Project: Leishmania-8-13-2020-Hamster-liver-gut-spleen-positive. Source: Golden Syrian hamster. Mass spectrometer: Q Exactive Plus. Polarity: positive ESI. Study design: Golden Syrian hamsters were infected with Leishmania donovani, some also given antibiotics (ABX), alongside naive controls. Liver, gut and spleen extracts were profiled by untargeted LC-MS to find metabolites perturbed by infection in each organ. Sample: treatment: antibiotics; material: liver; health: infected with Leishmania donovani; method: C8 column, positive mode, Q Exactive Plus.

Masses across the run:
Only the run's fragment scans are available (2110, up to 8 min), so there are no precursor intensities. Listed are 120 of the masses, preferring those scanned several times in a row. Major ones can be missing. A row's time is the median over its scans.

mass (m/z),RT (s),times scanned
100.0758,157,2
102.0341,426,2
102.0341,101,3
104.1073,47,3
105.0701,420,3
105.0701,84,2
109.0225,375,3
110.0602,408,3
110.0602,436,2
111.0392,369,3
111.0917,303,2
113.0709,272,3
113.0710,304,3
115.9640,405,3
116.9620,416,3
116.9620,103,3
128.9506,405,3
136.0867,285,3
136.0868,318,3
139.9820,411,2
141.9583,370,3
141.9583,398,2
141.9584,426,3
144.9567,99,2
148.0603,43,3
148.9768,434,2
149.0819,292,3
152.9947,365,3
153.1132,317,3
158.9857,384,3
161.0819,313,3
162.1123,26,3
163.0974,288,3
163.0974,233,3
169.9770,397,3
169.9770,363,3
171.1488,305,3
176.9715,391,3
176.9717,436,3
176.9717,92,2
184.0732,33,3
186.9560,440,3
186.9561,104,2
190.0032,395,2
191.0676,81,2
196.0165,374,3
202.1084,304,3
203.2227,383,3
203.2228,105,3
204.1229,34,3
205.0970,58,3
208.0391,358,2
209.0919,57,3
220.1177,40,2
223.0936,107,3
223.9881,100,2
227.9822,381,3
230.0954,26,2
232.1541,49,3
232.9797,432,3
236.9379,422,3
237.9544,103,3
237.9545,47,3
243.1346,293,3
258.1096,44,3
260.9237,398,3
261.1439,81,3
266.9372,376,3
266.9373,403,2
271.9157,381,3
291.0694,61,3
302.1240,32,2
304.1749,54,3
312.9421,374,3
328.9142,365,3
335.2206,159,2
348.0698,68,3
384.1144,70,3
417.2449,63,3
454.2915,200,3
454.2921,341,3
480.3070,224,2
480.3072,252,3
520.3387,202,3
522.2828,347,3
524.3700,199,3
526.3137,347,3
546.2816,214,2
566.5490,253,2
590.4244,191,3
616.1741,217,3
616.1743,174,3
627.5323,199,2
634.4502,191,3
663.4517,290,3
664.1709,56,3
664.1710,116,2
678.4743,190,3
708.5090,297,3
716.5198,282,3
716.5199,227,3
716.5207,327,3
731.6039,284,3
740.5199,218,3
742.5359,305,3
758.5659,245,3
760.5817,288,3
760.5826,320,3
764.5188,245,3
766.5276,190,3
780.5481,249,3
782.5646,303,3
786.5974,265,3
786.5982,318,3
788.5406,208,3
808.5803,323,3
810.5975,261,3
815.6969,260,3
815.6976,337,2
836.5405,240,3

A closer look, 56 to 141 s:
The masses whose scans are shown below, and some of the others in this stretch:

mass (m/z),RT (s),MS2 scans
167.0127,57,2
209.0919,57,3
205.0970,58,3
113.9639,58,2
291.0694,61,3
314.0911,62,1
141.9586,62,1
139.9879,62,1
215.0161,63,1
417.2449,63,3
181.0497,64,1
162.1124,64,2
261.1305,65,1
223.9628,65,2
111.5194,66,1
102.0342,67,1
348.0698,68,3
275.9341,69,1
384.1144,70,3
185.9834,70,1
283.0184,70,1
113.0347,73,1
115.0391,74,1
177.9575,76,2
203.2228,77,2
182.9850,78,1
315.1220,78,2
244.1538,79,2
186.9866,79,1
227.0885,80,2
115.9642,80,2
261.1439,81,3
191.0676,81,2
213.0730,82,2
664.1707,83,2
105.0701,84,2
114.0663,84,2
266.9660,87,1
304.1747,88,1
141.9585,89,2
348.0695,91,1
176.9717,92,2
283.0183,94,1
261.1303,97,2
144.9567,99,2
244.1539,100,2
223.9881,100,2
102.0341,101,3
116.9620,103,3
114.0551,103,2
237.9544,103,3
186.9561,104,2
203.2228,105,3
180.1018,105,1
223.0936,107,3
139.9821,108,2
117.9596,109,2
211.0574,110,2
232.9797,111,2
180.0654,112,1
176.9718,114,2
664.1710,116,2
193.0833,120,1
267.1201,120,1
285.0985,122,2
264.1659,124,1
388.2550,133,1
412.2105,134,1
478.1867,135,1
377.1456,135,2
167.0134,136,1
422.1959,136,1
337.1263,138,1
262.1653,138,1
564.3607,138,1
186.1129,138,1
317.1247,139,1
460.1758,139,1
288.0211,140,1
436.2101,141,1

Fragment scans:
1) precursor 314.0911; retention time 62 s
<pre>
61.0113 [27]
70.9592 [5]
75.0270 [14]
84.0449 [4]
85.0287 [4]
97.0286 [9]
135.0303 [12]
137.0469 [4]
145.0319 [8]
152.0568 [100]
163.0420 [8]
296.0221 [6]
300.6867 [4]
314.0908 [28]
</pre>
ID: [M+H]+ of C11H15N5O4S; best candidate, uncertain: CSCC1OC(n2cnc3c(=O)[nH]c(N)nc32)C(O)C1O. Class: 5'-deoxyribonucleosides.
Possible structures for C11H15N5O4S [M+H]+ (probability):
CSCC1OC(n2cnc3c(=O)[nH]c(N)nc32)C(O)C1O 0.51
CSCC1OC(n2c(=O)[nH]c3c(N)ncnc32)C(O)C1O 0.04
other 0.45
Fragment ions:
314.0908 C11H16N5O4S+ precursor
163.0420 C6H11O3S+ (C5H5N5O lost)
152.0568 C5H6N5O+ (C6H10O3S lost)
145.0319 C6H9O2S+ (C5H7N5O2 lost)
135.0303 C5H3N4O+ (C6H13NO3S lost)
97.0286 C5H5O2+
85.0287 C4H5O2+
84.0449 C4H6NO+
75.0270 C3H7S+
61.0113 C2H5S+

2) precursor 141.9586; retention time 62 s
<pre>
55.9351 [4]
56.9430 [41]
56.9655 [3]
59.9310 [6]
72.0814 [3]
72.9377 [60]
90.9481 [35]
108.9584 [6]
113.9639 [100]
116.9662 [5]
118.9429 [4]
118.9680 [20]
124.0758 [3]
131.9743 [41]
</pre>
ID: Likely inorganic or metal-containing ion.

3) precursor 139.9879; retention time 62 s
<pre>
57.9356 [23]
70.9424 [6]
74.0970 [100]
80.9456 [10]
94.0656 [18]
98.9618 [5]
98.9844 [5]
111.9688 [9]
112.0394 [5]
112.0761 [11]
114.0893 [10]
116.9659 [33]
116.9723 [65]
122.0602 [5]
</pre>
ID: Likely inorganic or metal-containing ion. A better scan would help confirm this.

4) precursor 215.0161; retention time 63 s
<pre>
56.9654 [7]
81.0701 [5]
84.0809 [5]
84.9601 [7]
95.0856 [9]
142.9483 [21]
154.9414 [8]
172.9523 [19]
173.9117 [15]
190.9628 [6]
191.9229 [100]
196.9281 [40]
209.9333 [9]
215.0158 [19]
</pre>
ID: Ion formula probably C6H8NaO7+. This spectrum alone may not be enough to confirm it. Some main peaks are unassigned, so the spectrum may be mixed.

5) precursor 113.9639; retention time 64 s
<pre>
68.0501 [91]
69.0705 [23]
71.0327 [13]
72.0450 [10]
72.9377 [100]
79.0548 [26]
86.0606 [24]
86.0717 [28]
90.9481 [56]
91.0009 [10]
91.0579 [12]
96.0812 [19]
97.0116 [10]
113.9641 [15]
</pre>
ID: Reads as iron adduct ion (FeC2H4NO+).

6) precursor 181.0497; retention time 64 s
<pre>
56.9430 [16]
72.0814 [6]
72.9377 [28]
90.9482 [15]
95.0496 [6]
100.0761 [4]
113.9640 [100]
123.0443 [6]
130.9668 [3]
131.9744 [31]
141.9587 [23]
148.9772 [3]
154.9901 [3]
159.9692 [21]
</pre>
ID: Composition C9H9O4+; not identified further. A better scan would help confirm this. Some main peaks are unassigned, so the spectrum may be mixed.

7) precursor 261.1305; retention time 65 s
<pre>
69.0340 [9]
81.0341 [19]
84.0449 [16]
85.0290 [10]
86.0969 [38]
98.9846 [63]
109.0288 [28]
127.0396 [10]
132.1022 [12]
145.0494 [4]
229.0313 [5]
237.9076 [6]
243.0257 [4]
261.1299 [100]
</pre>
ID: Low-mass fragments fit 132.1022 C6H14NO2+, 81.0341 C5H5O+, 69.0340 C4H5O+. No formula scored well. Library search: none.

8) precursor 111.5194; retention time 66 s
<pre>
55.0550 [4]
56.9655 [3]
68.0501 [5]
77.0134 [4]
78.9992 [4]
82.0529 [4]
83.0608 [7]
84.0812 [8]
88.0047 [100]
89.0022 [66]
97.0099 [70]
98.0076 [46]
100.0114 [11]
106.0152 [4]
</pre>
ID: No formula scored well. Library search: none.

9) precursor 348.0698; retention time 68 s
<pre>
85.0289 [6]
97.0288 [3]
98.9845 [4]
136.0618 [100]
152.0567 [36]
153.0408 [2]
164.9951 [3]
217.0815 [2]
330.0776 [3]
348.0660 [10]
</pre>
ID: Likely 3'-AMP, Nc1ncnc2c1ncn2C1OC(CO)C(OP(=O)(O)O)C1O or a close isomer (C10H14N5O7P, [M+H]+). Class: Purine nucleotides.
Possible structures for C10H14N5O7P [M+H]+ (probability):
3'-AMP, Nc1ncnc2c1ncn2C1OC(CO)C(OP(=O)(O)O)C1O 0.44
2'-Adenylic acid, Nc1ncnc2c1ncn2C1OC(CO)C(O)C1OP(=O)(O)O 0.14
adenosine 5'-monophosphate, Nc1ncnc2c1ncn2C1OC(COP(=O)(O)O)C(O)C1O 0.05
other 0.37
Fragment ions:
136.0618 C5H6N5+
98.9845 H4O4P+
85.0289 C4H5O2+

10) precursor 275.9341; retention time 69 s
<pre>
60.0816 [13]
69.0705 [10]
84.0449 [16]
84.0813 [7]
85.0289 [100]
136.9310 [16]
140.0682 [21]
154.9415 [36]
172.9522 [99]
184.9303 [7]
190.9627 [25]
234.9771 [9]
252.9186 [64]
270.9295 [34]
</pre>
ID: Low-mass fragments fit 69.0705 C5H9+, 60.0816 C3H10N+. No formula scored well. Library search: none.

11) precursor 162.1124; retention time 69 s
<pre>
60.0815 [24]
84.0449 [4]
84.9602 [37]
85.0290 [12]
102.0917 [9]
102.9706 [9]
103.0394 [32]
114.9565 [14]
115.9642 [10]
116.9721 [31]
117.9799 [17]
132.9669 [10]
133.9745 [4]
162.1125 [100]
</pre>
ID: Composition C7H16NO3+; not identified further.

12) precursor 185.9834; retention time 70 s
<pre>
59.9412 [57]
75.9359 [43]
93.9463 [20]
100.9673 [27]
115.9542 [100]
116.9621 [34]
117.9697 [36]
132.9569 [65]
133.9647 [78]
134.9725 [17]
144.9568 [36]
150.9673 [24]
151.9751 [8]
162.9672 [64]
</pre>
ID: Likely inorganic or metal-containing ion.

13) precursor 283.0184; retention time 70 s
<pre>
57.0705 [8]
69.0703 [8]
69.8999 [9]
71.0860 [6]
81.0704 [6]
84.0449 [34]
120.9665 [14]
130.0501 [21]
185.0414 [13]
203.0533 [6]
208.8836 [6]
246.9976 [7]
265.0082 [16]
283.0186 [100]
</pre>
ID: Neutral losses: H2O to 265.0082, 2 H2O to 246.9976, HPO3 to 203.0533, C6H10O5 to 120.9665. Low-mass fragments fit 81.0704 C6H9+, 71.0860 C5H11+, 69.0703 C5H9+, 57.0705 C4H9+. No formula scored well. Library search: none.

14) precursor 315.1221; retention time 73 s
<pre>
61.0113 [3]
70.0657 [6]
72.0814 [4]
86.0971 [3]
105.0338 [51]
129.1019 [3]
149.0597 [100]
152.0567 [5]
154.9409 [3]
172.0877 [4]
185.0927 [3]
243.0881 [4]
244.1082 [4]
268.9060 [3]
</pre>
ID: Likely Diethylene glycol dibenzoate, O=C(OCCOCCOC(=O)c1ccccc1)c1ccccc1 (C18H18O5, [M+H]+). Class: Benzene and substituted derivatives.
Possible structures for C18H18O5 [M+H]+ (probability):
Diethylene glycol dibenzoate, O=C(OCCOCCOC(=O)c1ccccc1)c1ccccc1 0.86
other 0.14
Fragment ions:
149.0597 C9H9O2+ (*CCOC(=O)c1ccccc1)
105.0338 C7H5O+ benzoyl

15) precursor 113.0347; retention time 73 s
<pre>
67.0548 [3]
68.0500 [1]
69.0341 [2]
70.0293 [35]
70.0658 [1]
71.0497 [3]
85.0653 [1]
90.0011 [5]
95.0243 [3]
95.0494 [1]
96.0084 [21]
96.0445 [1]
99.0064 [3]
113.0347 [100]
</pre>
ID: Likely Uracil, O=c1cc[nH]c(=O)[nH]1 or a close isomer (C4H4N2O2, [M+H]+).
Possible structures for C4H4N2O2 [M+H]+ (probability):
Uracil, O=c1cc[nH]c(=O)[nH]1 0.41
other 0.59
Fragment ions:
113.0347 C4H5N2O2+ precursor
96.0084 C4H2NO2+ (NH3 lost)
95.0243 C4H3N2O+ (H2O lost)
70.0293 C3H4NO+ (HNCO lost)

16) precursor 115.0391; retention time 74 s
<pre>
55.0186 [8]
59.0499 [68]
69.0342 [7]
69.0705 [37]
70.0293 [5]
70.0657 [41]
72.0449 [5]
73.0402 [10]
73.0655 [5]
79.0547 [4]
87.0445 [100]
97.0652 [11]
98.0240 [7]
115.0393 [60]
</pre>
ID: Neutral losses: CO to 87.0445. Low-mass fragments fit 87.0445 C4H7O2+, 73.0402 C2H5N2O+, 69.0342 C4H5O+, 59.0499 C3H7O+, 55.0186 C3H3O+. No formula scored well. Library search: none.

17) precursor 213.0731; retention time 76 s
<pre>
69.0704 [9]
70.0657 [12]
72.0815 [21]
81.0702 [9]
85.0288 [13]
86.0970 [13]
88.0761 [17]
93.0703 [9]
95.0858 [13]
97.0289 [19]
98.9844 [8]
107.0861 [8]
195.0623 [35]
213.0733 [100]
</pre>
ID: Low-mass fragments fit 85.0288 C4H5O2+, 81.0702 C6H9+, 69.0704 C5H9+. No formula scored well. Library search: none.

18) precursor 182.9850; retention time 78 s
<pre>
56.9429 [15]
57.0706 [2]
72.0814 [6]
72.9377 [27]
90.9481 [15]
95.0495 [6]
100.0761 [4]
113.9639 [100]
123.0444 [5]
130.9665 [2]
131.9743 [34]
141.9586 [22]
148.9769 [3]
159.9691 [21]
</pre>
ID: Likely inorganic or metal-containing ion.

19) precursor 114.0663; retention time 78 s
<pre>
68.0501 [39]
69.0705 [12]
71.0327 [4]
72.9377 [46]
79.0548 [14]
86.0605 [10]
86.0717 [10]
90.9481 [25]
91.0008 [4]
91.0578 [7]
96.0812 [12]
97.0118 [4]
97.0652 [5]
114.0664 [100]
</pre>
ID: Composition C4H8N3O+; not identified further. A better scan would help confirm this.

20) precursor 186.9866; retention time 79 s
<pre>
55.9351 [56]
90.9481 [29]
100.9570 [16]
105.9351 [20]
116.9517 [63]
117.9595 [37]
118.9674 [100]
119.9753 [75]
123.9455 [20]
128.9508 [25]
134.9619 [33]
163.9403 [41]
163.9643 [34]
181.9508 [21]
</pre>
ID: Likely inorganic or metal-containing ion.

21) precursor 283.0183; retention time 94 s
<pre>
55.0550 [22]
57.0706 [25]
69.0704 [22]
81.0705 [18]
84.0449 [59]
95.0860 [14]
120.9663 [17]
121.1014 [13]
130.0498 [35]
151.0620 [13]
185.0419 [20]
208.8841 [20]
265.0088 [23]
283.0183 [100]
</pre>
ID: Neutral losses: H2O to 265.0088, H3PO4 to 185.0419, C6H10O5 to 120.9663. Low-mass fragments fit 81.0705 C6H9+, 69.0704 C5H9+, 57.0706 C4H9+, 55.0550 C4H7+. No formula scored well. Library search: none.

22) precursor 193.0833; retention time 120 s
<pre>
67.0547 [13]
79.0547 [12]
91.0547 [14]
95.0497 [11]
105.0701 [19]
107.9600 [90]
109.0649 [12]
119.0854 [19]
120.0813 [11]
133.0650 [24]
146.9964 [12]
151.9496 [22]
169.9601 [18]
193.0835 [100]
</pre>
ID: Low-mass fragments fit 120.0813 C8H10N+, 95.0497 C6H7O+, 79.0547 C6H7+, 67.0547 C5H7+. No formula scored well. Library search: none.

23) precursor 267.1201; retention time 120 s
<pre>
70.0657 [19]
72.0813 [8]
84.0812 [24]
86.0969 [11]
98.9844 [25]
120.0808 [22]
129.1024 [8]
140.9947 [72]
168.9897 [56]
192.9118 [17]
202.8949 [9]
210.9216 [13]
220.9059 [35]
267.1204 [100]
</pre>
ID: Low-mass fragments fit 120.0808 C8H10N+, 84.0812 C5H10N+, 72.0813 C4H10N+, 70.0657 C4H8N+. No formula scored well. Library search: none.

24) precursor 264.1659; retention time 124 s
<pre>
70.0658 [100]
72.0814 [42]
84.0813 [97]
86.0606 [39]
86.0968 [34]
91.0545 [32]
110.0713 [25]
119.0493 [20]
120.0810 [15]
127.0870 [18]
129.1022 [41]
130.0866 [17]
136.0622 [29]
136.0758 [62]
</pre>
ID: Low-mass fragments fit 127.0870 C6H11N2O+. Ranked ion formulas (unconfirmed): C9H22N5O4+ 0.36. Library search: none.

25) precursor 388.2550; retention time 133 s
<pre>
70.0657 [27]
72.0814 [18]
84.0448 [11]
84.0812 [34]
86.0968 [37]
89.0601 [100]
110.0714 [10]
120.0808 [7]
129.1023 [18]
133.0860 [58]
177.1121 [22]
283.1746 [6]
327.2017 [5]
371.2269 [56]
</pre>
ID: Composition C16H38NO9+; not identified further. Class: Organooxygen compounds.
Fragment ions:
371.2269 C16H35O9+ (NH3 lost)
327.2017 C14H31O8+ (C2H7NO lost)
283.1746 C12H27O7+ (C4H11NO2 lost)
177.1121 C8H17O4+
133.0860 C6H13O3+
89.0601 C4H9O2+

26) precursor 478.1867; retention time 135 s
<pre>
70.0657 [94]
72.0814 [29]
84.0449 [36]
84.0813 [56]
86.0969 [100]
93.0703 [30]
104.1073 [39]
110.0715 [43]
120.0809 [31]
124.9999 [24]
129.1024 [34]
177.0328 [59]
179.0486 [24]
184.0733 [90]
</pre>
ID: Low-mass fragments fit 120.0809 C8H10N+, 110.0715 C5H8N3+, 104.1073 C5H14NO+, 93.0703 C7H9+, 86.0969 C5H12N+, 84.0813 C5H10N+, 84.0449 C4H6NO+, 72.0814 C4H10N+, 70.0657 C4H8N+. No formula scored well. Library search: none.

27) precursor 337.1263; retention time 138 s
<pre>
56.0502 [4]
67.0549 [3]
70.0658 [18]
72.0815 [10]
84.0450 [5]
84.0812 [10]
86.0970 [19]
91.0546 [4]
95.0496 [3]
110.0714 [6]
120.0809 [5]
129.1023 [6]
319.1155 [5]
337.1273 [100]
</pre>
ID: Low-mass fragments fit 120.0809 C8H10N+, 110.0714 C5H8N3+, 95.0496 C6H7O+, 91.0546 C7H7+, 86.0970 C5H12N+, 84.0812 C5H10N+, 84.0450 C4H6NO+, 72.0815 C4H10N+, 70.0658 C4H8N+, 67.0549 C5H7+, 56.0502 C3H6N+. No formula scored well. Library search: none.

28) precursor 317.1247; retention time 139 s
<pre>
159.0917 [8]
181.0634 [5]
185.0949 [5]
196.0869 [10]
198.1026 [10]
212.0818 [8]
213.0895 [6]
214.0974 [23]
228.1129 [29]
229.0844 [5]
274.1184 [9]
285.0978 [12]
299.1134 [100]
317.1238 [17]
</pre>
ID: C15H17N4O4+; most likely C15H16N4O4 as [M+H]+. No structure assigned. Class: Pteridines and derivatives.
Fragment ions:
317.1238 C15H17N4O4+ precursor
299.1134 C15H15N4O3+ (H2O lost)
285.0978 C14H13N4O3+ (CH4O lost)
274.1184 C14H16N3O3+ (HNCO lost)
228.1129 C13H14N3O+ (C2H3NO3 lost)
214.0974 C12H12N3O+ (C3H5NO3 lost)
212.0818 C12H10N3O+ (C3H7NO3 lost)
198.1026 C12H12N3+ (C3H5NO4 lost)
196.0869 C12H10N3+ (C3H7NO4 lost)
159.0917 C10H11N2+ (C5H6N2O4 lost)

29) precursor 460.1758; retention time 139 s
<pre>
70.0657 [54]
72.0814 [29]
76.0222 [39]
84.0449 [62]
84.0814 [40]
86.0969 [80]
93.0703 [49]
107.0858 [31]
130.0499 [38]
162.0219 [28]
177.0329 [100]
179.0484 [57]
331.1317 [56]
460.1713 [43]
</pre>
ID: Ion formula probably C19H30N3O8S+.
Possible structures for C19H29N3O8S [M+H]+ (probability):
CCC=CC=CC(CC(=O)O)SCC(NC(=O)CCC(N)C(=O)O)C(=O)NCC(=O)O (in silico) 0.18
other 0.82
Fragment ions:
460.1713 C19H30N3O8S+ precursor
331.1317 C14H23N2O5S+ (C5H7NO3 lost)
179.0484 C5H11N2O3S+
177.0329 C5H9N2O3S+
162.0219 C5H8NO3S+
130.0499 C5H8NO3+
107.0858 C8H11+
93.0703 C7H9+
86.0969 C5H12N+
84.0814 C5H10N+
84.0449 C4H6NO+
76.0222 C2H6NS+
72.0814 C4H10N+
70.0657 C4H8N+

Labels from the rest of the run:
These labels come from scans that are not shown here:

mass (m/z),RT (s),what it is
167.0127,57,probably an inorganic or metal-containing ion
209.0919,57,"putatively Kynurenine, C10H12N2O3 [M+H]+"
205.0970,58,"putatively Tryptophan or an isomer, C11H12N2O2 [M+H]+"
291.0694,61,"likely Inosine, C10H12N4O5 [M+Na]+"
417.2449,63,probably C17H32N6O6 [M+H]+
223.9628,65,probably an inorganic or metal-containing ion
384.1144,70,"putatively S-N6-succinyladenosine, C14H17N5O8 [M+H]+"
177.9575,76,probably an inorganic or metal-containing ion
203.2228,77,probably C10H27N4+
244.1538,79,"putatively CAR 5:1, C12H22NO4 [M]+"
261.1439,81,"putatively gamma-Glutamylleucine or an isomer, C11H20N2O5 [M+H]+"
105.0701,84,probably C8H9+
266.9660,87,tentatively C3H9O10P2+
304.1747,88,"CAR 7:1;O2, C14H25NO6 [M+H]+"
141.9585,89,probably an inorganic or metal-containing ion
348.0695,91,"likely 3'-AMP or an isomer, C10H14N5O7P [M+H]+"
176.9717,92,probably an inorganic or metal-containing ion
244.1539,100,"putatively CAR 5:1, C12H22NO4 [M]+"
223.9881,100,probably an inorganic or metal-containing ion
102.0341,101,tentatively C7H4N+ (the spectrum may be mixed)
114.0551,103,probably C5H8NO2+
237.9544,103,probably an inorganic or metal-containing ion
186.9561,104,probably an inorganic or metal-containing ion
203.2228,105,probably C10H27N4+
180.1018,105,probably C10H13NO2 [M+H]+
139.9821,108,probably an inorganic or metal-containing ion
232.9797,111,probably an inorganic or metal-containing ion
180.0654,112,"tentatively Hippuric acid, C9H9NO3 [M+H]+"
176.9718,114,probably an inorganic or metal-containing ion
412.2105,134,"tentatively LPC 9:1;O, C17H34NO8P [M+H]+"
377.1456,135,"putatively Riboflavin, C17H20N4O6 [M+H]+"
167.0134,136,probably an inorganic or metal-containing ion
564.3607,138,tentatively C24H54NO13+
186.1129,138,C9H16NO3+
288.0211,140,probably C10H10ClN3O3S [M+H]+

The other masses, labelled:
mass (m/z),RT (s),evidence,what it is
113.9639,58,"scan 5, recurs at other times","probably an iron adduct ion (perhaps background, or a peak's tail)"
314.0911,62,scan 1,"tentatively CSCC1OC(n2cnc3c(=O)[nH]c(N)nc32)C(O)C1O, C11H15N5O4S [M+H]+"
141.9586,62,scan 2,probably an inorganic or metal-containing ion
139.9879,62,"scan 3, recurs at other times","probably an inorganic or metal-containing ion (perhaps background, or a peak's tail)"
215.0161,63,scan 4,tentatively C6H8NaO7+ (the spectrum may be mixed)
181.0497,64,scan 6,probably C9H9O4+ (the spectrum may be mixed)
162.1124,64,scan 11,probably C7H16NO3+
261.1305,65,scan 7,unlabelled
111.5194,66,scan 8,unlabelled
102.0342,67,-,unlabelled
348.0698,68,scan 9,"likely 3'-AMP or an isomer, C10H14N5O7P [M+H]+"
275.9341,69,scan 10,unlabelled
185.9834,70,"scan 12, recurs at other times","probably an inorganic or metal-containing ion (perhaps background, or a peak's tail)"
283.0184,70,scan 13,unlabelled
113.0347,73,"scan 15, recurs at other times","likely Uracil or an isomer, C4H4N2O2 [M+H]+ (perhaps background, or a peak's tail)"
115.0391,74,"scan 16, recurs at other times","unlabelled (perhaps background, or a peak's tail)"
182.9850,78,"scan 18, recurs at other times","probably an inorganic or metal-containing ion (perhaps background, or a peak's tail)"
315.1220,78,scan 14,"likely Diethylene glycol dibenzoate, C18H18O5 [M+H]+, usually a lab contaminant"
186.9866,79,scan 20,probably an inorganic or metal-containing ion
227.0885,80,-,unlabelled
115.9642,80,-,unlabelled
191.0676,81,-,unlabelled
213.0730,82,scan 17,unlabelled
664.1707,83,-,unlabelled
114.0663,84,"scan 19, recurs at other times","probably C4H8N3O+ (perhaps background, or a peak's tail)"
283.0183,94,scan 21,unlabelled
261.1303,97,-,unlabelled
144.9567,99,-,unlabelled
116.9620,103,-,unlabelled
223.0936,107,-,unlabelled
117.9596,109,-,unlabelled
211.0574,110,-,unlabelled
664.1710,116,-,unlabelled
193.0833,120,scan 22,unlabelled
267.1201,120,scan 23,unlabelled
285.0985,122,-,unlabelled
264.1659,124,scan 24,unlabelled
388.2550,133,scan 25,C16H38NO9+
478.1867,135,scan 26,unlabelled
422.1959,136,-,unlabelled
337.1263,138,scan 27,unlabelled
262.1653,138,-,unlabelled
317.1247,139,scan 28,probably C15H16N4O4 [M+H]+
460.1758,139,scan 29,tentatively C19H30N3O8S+
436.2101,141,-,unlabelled